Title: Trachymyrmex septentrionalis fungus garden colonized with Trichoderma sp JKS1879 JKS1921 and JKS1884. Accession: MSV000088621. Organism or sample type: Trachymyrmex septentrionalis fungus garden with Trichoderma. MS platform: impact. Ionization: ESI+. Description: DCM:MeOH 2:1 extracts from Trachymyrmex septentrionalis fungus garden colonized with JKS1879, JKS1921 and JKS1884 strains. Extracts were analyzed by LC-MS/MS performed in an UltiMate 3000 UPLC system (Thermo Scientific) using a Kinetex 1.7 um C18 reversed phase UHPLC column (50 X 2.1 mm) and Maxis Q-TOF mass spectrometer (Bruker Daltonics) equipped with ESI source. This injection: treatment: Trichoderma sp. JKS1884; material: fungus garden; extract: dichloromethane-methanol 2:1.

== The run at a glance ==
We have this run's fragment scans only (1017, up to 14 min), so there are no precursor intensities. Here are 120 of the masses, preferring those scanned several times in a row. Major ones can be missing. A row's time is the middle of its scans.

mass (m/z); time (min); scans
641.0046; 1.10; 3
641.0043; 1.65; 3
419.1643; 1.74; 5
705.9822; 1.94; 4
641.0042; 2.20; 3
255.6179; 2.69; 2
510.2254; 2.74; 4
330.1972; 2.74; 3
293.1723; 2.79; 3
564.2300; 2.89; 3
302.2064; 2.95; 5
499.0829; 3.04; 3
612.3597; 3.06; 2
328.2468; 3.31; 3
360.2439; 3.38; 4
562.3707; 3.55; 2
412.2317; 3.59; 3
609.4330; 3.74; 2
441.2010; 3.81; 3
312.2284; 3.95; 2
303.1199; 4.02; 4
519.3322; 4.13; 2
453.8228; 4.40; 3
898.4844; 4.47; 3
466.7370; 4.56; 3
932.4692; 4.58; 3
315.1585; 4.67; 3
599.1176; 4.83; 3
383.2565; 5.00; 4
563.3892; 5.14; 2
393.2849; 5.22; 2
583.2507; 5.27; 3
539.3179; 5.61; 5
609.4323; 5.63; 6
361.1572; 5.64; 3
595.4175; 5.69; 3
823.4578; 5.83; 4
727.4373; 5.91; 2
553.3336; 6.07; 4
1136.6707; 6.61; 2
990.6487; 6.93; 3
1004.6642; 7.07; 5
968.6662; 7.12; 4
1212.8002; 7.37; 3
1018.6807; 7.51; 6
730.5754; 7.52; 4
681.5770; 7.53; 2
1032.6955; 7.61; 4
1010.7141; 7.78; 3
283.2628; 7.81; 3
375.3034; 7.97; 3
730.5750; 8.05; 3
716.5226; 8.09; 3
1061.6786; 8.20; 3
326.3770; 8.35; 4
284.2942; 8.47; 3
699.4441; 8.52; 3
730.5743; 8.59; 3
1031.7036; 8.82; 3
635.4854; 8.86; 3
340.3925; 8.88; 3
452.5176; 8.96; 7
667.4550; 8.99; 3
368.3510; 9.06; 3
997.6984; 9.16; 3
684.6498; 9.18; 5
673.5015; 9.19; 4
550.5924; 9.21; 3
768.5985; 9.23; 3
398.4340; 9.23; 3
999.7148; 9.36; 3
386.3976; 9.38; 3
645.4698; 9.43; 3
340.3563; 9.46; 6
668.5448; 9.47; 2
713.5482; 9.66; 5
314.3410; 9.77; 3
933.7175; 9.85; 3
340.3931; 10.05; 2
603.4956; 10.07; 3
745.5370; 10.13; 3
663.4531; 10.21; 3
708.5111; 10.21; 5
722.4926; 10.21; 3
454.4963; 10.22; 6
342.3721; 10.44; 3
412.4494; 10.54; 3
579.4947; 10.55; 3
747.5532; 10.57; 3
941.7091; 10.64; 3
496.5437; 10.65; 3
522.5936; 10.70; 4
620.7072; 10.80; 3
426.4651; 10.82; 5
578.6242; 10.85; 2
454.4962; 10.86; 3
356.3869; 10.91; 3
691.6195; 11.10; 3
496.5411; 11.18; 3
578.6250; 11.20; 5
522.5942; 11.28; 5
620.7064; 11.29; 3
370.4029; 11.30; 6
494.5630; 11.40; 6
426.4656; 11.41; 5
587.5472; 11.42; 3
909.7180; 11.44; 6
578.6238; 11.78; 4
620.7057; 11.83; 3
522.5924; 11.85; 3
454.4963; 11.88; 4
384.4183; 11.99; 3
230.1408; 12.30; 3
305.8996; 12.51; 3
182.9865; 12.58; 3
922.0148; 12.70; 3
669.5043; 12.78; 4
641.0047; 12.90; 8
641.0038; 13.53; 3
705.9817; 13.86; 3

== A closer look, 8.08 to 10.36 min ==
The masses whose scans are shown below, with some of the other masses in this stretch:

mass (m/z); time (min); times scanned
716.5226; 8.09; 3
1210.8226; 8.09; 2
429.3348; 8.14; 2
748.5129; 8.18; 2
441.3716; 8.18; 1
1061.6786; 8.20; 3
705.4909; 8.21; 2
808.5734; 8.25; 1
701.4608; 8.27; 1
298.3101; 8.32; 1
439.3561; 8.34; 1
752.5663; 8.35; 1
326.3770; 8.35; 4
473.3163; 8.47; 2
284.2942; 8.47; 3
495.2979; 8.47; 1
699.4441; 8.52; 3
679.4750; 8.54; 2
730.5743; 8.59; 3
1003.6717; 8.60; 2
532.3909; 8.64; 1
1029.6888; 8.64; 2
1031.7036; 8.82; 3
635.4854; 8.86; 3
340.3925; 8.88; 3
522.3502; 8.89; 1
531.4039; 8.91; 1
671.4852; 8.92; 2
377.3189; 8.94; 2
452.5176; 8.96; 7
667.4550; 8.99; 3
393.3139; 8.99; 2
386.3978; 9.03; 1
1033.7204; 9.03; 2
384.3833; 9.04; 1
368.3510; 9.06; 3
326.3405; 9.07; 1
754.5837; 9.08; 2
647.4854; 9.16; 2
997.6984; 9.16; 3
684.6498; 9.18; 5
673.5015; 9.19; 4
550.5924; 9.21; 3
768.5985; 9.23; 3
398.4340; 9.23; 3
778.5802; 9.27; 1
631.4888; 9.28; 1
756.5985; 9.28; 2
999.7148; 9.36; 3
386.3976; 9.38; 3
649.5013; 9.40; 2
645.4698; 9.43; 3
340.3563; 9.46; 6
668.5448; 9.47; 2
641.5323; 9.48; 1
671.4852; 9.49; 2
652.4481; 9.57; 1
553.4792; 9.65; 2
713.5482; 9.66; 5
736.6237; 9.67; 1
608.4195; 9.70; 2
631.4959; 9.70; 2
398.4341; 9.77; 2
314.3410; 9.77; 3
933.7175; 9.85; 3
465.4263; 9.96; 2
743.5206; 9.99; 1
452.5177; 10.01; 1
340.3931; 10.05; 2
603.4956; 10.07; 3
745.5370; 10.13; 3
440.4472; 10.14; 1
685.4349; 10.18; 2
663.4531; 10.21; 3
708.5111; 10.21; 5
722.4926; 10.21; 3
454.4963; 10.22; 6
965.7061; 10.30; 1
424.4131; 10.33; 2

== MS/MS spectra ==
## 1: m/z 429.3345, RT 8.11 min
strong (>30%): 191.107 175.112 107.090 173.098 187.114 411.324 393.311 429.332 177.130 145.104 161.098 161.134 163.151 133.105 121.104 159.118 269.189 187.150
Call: Small ions: 161.134 C12H17+, 159.118 C12H15+. No formula scored well. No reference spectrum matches.

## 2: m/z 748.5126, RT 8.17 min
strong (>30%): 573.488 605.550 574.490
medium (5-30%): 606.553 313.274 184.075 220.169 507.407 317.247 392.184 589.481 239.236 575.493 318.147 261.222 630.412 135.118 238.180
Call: C39H75NO10P+; most likely C39H74NO10P as [M+H]+. No structure assigned. Class: Glycerophospholipids.
Annotated peaks:
- 135.118: C10H15+
- 184.075: C5H15NO4P+
- 238.180: C14H24NO2+
- 261.222: C18H29O+
- 313.274: C19H37O3+
- 317.247: C21H33O2+
- 318.147: C14H25NO5P+
- 392.184: C17H31NO7P+
- 507.407: C31H55O5+
- 573.488: C37H65O4+
- 606.553: C38H72NO4+
- 630.412: C33H61NO8P+

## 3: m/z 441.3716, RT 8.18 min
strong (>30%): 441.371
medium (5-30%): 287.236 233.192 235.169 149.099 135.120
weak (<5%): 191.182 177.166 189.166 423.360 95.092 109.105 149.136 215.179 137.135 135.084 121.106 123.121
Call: Ion formula C30H49O2+; adduct and structure open. A better scan would help confirm this.

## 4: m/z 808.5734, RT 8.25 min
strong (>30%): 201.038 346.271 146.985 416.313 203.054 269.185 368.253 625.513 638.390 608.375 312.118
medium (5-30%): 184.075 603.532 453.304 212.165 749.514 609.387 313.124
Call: No formula scored well. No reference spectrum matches.

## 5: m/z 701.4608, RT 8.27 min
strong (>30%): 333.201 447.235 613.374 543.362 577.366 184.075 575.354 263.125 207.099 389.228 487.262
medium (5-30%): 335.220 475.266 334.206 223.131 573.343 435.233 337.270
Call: Tentative formulas, best first: C43H59F2N4O2+ 0.16. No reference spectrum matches.

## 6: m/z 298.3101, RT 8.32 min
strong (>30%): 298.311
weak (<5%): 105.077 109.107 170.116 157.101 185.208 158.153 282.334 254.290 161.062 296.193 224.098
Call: Ion formula probably C19H40NO+.

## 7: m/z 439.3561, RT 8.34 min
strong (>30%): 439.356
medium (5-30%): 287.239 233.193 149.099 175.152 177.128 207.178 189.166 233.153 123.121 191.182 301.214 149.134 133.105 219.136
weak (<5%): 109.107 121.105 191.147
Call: C30H47O2+; most likely C30H46O2 as [M+H]+. No structure assigned.

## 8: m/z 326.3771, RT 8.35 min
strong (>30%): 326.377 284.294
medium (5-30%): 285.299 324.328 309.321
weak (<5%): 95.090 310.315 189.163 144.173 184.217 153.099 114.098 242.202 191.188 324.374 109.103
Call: Ion formula probably C22H48N+. A better scan would help confirm this.

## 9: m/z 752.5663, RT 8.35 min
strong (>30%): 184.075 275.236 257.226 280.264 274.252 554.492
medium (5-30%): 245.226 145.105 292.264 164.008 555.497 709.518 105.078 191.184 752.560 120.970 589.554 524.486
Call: No formula scored well. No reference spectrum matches.

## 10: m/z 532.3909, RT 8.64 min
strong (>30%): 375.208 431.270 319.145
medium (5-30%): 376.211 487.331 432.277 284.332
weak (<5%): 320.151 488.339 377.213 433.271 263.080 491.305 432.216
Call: Ion formula probably C32H55NO3P+. A better scan would help confirm this.

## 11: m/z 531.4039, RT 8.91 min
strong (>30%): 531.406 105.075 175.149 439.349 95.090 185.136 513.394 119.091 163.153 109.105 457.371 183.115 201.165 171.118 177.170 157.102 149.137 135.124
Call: Ion formula C33H55O5+; adduct and structure open. Much of the strong signal is not assigned to this ion.

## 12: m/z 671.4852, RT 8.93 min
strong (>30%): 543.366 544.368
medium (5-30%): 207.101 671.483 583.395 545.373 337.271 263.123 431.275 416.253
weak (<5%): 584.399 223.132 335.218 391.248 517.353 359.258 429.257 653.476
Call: No formula scored well. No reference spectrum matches.

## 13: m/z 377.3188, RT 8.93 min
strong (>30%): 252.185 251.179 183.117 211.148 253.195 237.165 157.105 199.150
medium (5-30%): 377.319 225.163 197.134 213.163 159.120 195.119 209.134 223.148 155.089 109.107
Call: Ion formula probably C28H41+.
Ranked candidates:
- CC(C)C(C)C=CC(C)C1CC=C2C3=C(CCC21C)C1(C)CCC(O)CC1=CC3 as [M+H-H2O]+ 0.08
- CC(C)C(C)C=CC(C)C1CCC2C3=CC=C4C=CCCC4(C)C3=CCC21C as [M+H]+ 0.07
- other 0.85
Annotated peaks:
- 183.117: C14H15+
- 195.119: C15H15+
- 197.134: C15H17+
- 199.150: C15H19+
- 209.134: C16H17+
- 211.148: C16H19+
- 223.148: C17H19+
- 237.165: C18H21+
- 251.179: C19H23+
- 253.195: C19H25+
- 377.319: precursor

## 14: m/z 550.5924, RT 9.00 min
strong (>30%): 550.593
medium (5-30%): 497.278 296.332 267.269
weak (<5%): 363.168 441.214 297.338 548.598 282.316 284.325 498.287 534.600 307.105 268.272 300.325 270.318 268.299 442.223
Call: Ion formula probably C37H76NO+. A better scan would help confirm this.

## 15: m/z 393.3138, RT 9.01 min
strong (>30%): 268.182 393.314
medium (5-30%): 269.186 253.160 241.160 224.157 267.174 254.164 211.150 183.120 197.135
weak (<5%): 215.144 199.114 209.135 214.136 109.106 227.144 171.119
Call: Ion formula probably C28H41O+. A better scan would help confirm this.
Ranked candidates:
- Ergosta-4,6,8(14),22-tetraen-3-one, CC(C)C(C)C=CC(C)C1CCC2=C3C=CC4=CC(=O)CCC4(C)C3CCC21C as [M+H]+ 0.18
- Ergosterol peroxide, CC(C)C(C)C=CC(C)C1CCC2C1(C)CCC1C23C=CC2(CC(O)CCC12C)OO3 as [M+H-2H2O]+ 0.15
- other 0.67
Annotated peaks:
- 197.135: C15H17+
- 211.150: C16H19+
- 215.144: C15H19O+
- 241.160: C17H21O+
- 253.160: C18H21O+
- 267.174: C19H23O+
- 268.182: C19H24O+•
- 393.314: precursor

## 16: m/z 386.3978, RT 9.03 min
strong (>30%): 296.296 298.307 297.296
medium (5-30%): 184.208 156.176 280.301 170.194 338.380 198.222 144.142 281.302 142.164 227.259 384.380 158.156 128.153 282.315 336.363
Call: Ion formula probably C24H52NO2+. A better scan would help confirm this. Much of the strong signal is not assigned to this ion.

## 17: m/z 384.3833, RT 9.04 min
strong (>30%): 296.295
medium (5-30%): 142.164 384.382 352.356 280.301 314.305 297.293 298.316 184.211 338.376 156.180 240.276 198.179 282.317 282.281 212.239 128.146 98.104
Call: Ion formula C24H50NO2+; adduct and structure open. A better scan would help confirm this.
Annotated peaks:
- 212.239: C14H30N+
- 280.301: C19H38N+
- 282.281: C18H36NO+
- 282.317: C19H40N+
- 296.295: C19H38NO+
- 314.305: C19H40NO2+
- 384.382: precursor

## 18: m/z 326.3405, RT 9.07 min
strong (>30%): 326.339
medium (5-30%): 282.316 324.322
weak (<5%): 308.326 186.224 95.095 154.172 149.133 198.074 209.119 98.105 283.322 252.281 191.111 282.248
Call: Tentative formulas, best first: C21H44NO+ 0.44. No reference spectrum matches.

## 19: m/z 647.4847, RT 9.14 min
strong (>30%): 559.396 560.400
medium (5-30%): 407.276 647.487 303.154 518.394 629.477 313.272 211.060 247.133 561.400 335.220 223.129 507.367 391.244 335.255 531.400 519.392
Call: Neutral losses: H2O to 629.477. No formula scored well. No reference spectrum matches.

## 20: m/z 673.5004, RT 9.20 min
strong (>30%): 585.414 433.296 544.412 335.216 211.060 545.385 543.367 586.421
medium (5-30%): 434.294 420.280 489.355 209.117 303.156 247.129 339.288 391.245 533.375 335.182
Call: No formula scored well. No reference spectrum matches.

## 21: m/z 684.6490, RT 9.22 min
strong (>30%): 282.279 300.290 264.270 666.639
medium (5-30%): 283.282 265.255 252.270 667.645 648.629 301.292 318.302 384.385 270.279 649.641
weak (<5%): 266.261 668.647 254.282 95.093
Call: A weak lead: Cer 42:0;O4, C42H85NO5, [M+H]+.
Annotated peaks:
- 252.270: C17H34N+
- 264.270: C18H34N+
- 265.255: C18H33O+
- 270.279: C17H36NO+
- 282.279: C18H36NO+
- 300.290: C18H38NO2+
- 318.302: C18H40NO3+
- 384.385: C24H50NO2+
- 648.629: C42H82NO3+
- 666.639: C42H84NO4+

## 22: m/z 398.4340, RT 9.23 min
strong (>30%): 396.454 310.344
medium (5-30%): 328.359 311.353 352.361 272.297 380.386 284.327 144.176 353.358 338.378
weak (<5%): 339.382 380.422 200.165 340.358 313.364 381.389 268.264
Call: Ion formula probably C26H56NO+.

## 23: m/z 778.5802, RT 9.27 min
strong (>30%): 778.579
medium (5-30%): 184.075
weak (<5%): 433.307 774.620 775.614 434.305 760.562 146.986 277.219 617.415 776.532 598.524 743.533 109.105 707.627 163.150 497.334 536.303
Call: Small ions: 163.150 C12H19+. No formula scored well. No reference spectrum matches.

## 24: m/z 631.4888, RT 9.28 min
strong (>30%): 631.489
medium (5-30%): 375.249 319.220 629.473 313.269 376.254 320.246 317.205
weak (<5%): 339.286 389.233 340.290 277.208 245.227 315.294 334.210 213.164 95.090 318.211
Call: Ion formula C37H68NaO6+; adduct and structure open. A better scan would help confirm this.

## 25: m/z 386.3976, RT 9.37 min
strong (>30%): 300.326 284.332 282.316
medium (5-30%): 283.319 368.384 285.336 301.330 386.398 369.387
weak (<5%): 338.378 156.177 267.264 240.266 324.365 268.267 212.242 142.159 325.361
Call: C24H52NO2+; most likely C24H51NO2 as [M+H]+. No structure assigned.
Annotated peaks:
- 282.316: C19H40N+
- 284.332: C19H42N+
- 300.326: C19H42NO+
- 386.398: precursor

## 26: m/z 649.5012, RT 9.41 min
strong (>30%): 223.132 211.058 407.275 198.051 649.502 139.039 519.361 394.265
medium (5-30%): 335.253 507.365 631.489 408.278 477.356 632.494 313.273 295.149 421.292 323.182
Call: Ion formula probably C37H70NaO7+.
Annotated peaks:
- 211.058: C8H12NaO5+
- 223.132: C11H20NaO3+
- 313.273: C19H37O3+
- 421.292: C23H42NaO5+
- 477.356: C27H50NaO5+
- 507.365: C28H52NaO6+
- 631.489: C37H68NaO6+
- 649.502: precursor

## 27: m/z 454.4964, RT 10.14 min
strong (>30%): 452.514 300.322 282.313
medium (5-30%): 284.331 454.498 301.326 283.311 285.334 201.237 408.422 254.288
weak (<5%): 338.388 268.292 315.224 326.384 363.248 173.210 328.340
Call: Ion formula probably C30H64NO+. A better scan would help confirm this. Much of the strong signal is not assigned to this ion.

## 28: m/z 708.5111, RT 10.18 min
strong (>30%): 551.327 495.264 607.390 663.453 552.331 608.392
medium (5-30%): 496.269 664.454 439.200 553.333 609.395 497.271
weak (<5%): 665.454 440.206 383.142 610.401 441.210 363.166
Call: Tentative formulas, best first: C37H75NO9P+ 0.11. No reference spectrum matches.

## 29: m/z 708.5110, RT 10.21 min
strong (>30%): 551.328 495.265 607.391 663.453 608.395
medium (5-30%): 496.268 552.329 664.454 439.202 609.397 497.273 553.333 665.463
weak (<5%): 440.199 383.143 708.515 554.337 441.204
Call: Tentative formulas, best first: C37H75NO9P+ 0.10. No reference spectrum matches.

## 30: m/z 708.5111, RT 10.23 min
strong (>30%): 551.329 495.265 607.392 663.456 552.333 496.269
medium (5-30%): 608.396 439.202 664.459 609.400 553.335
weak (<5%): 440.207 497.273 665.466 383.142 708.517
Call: Neutral losses: C2H7N to 663.456. Tentative formulas, best first: C37H75NO9P+ 0.10. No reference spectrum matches.

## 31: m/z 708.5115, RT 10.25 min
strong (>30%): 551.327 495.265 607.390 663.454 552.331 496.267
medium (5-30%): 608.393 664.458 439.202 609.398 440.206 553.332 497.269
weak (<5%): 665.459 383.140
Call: Tentative formulas, best first: C37H75NO9P+ 0.11. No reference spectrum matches.

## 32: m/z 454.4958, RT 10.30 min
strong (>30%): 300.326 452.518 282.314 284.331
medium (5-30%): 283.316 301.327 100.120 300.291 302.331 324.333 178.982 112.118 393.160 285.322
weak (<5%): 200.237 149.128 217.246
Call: Ion formula probably C30H64NO+. A better scan would help confirm this.
Annotated peaks:
- 200.237: C13H30N+
- 284.331: C19H42N+
- 300.326: C19H42NO+

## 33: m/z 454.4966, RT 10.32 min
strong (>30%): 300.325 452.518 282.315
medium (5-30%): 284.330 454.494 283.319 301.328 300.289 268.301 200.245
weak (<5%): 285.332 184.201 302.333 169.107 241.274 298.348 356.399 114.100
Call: Ion formula probably C30H64NO+. A better scan would help confirm this.

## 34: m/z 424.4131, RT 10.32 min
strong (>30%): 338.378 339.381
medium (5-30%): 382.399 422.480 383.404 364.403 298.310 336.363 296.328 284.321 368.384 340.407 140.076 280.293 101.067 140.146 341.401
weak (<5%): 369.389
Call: Ion formula probably C27H54NO2+.
Annotated peaks:
- 298.310: C19H40NO+
- 336.363: C23H46N+
- 338.378: C23H48N+

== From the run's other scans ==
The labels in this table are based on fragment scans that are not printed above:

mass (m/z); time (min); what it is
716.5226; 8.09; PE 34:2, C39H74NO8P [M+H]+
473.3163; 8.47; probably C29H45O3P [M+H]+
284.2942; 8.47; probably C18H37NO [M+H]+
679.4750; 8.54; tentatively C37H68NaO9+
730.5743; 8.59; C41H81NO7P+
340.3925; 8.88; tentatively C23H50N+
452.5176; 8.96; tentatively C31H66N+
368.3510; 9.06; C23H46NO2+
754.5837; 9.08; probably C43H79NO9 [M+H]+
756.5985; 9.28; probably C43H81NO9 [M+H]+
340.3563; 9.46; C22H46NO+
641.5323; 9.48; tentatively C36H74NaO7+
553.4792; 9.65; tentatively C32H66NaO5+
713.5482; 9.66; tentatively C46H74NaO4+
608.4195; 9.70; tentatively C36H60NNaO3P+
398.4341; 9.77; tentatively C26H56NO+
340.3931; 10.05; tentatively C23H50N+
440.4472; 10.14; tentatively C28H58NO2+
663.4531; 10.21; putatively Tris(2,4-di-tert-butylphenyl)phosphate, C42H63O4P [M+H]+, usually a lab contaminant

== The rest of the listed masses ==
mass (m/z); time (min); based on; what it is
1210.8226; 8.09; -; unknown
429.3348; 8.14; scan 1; unknown
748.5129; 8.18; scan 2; probably C39H74NO10P [M+H]+
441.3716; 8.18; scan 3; probably C30H49O2+
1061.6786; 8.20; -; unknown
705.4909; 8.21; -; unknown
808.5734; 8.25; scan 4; unknown
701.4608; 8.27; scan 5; unknown
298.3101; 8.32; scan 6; tentatively C19H40NO+
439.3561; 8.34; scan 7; probably C30H46O2 [M+H]+
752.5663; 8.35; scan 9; unknown
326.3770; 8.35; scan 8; tentatively C22H48N+
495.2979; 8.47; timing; probably [M+Na]+ of the molecule that gives 473.3163 (C29H45O3P)
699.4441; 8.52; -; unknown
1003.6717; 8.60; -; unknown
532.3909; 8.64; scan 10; tentatively C32H55NO3P+
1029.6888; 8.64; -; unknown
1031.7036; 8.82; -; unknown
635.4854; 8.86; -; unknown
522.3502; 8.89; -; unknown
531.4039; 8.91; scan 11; probably C33H55O5+ (the spectrum may be mixed)
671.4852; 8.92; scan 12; unknown
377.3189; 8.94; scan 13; tentatively C28H41+
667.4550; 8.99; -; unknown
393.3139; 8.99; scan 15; tentatively C28H41O+
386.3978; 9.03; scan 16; tentatively C24H52NO2+ (the spectrum may be mixed)
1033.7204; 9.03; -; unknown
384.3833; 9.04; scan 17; probably C24H50NO2+
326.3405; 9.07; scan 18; unknown
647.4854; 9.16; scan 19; unknown
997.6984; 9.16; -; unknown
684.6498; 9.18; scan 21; tentatively Cer 42:0;O4, C42H85NO5 [M+H]+
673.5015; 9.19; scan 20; unknown
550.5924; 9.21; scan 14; tentatively C37H76NO+
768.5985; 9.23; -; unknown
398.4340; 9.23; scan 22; tentatively C26H56NO+
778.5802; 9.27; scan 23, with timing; probably [M+Na]+ of the molecule that gives 756.5985 (C43H81NO9)
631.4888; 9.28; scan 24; probably C37H68NaO6+
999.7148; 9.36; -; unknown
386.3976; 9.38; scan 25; probably C24H51NO2 [M+H]+
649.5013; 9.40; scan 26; tentatively C37H70NaO7+
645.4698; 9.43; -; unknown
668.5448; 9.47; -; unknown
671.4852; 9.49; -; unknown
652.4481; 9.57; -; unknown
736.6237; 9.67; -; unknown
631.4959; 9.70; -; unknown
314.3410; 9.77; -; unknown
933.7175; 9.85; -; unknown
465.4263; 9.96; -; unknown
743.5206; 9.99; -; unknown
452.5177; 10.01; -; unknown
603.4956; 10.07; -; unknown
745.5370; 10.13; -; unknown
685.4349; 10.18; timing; probably [M+Na]+ of the molecule that gives 663.4531 (putatively Tris(2,4-di-tert-butylphenyl)phosphate), usually a lab contaminant
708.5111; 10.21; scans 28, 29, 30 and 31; unknown
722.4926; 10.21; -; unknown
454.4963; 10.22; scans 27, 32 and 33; tentatively C30H64NO+ (the spectrum may be mixed)
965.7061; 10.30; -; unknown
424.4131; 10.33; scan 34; tentatively C27H54NO2+

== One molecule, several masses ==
- At 8.47 min, 2 masses probably come from one molecule, C29H45O3P: 473.3163 [M+H]+ and 495.2979 [M+Na]+.
- At 9.28 min, 2 masses probably come from one molecule, C43H81NO9: 756.5985 [M+H]+ and 778.5802 [M+Na]+.
- At 10.21 min, 2 masses probably come from one molecule, putatively Tris(2,4-di-tert-butylphenyl)phosphate (C42H63O4P), usually a lab contaminant: 663.4531 [M+H]+ and 685.4349 [M+Na]+.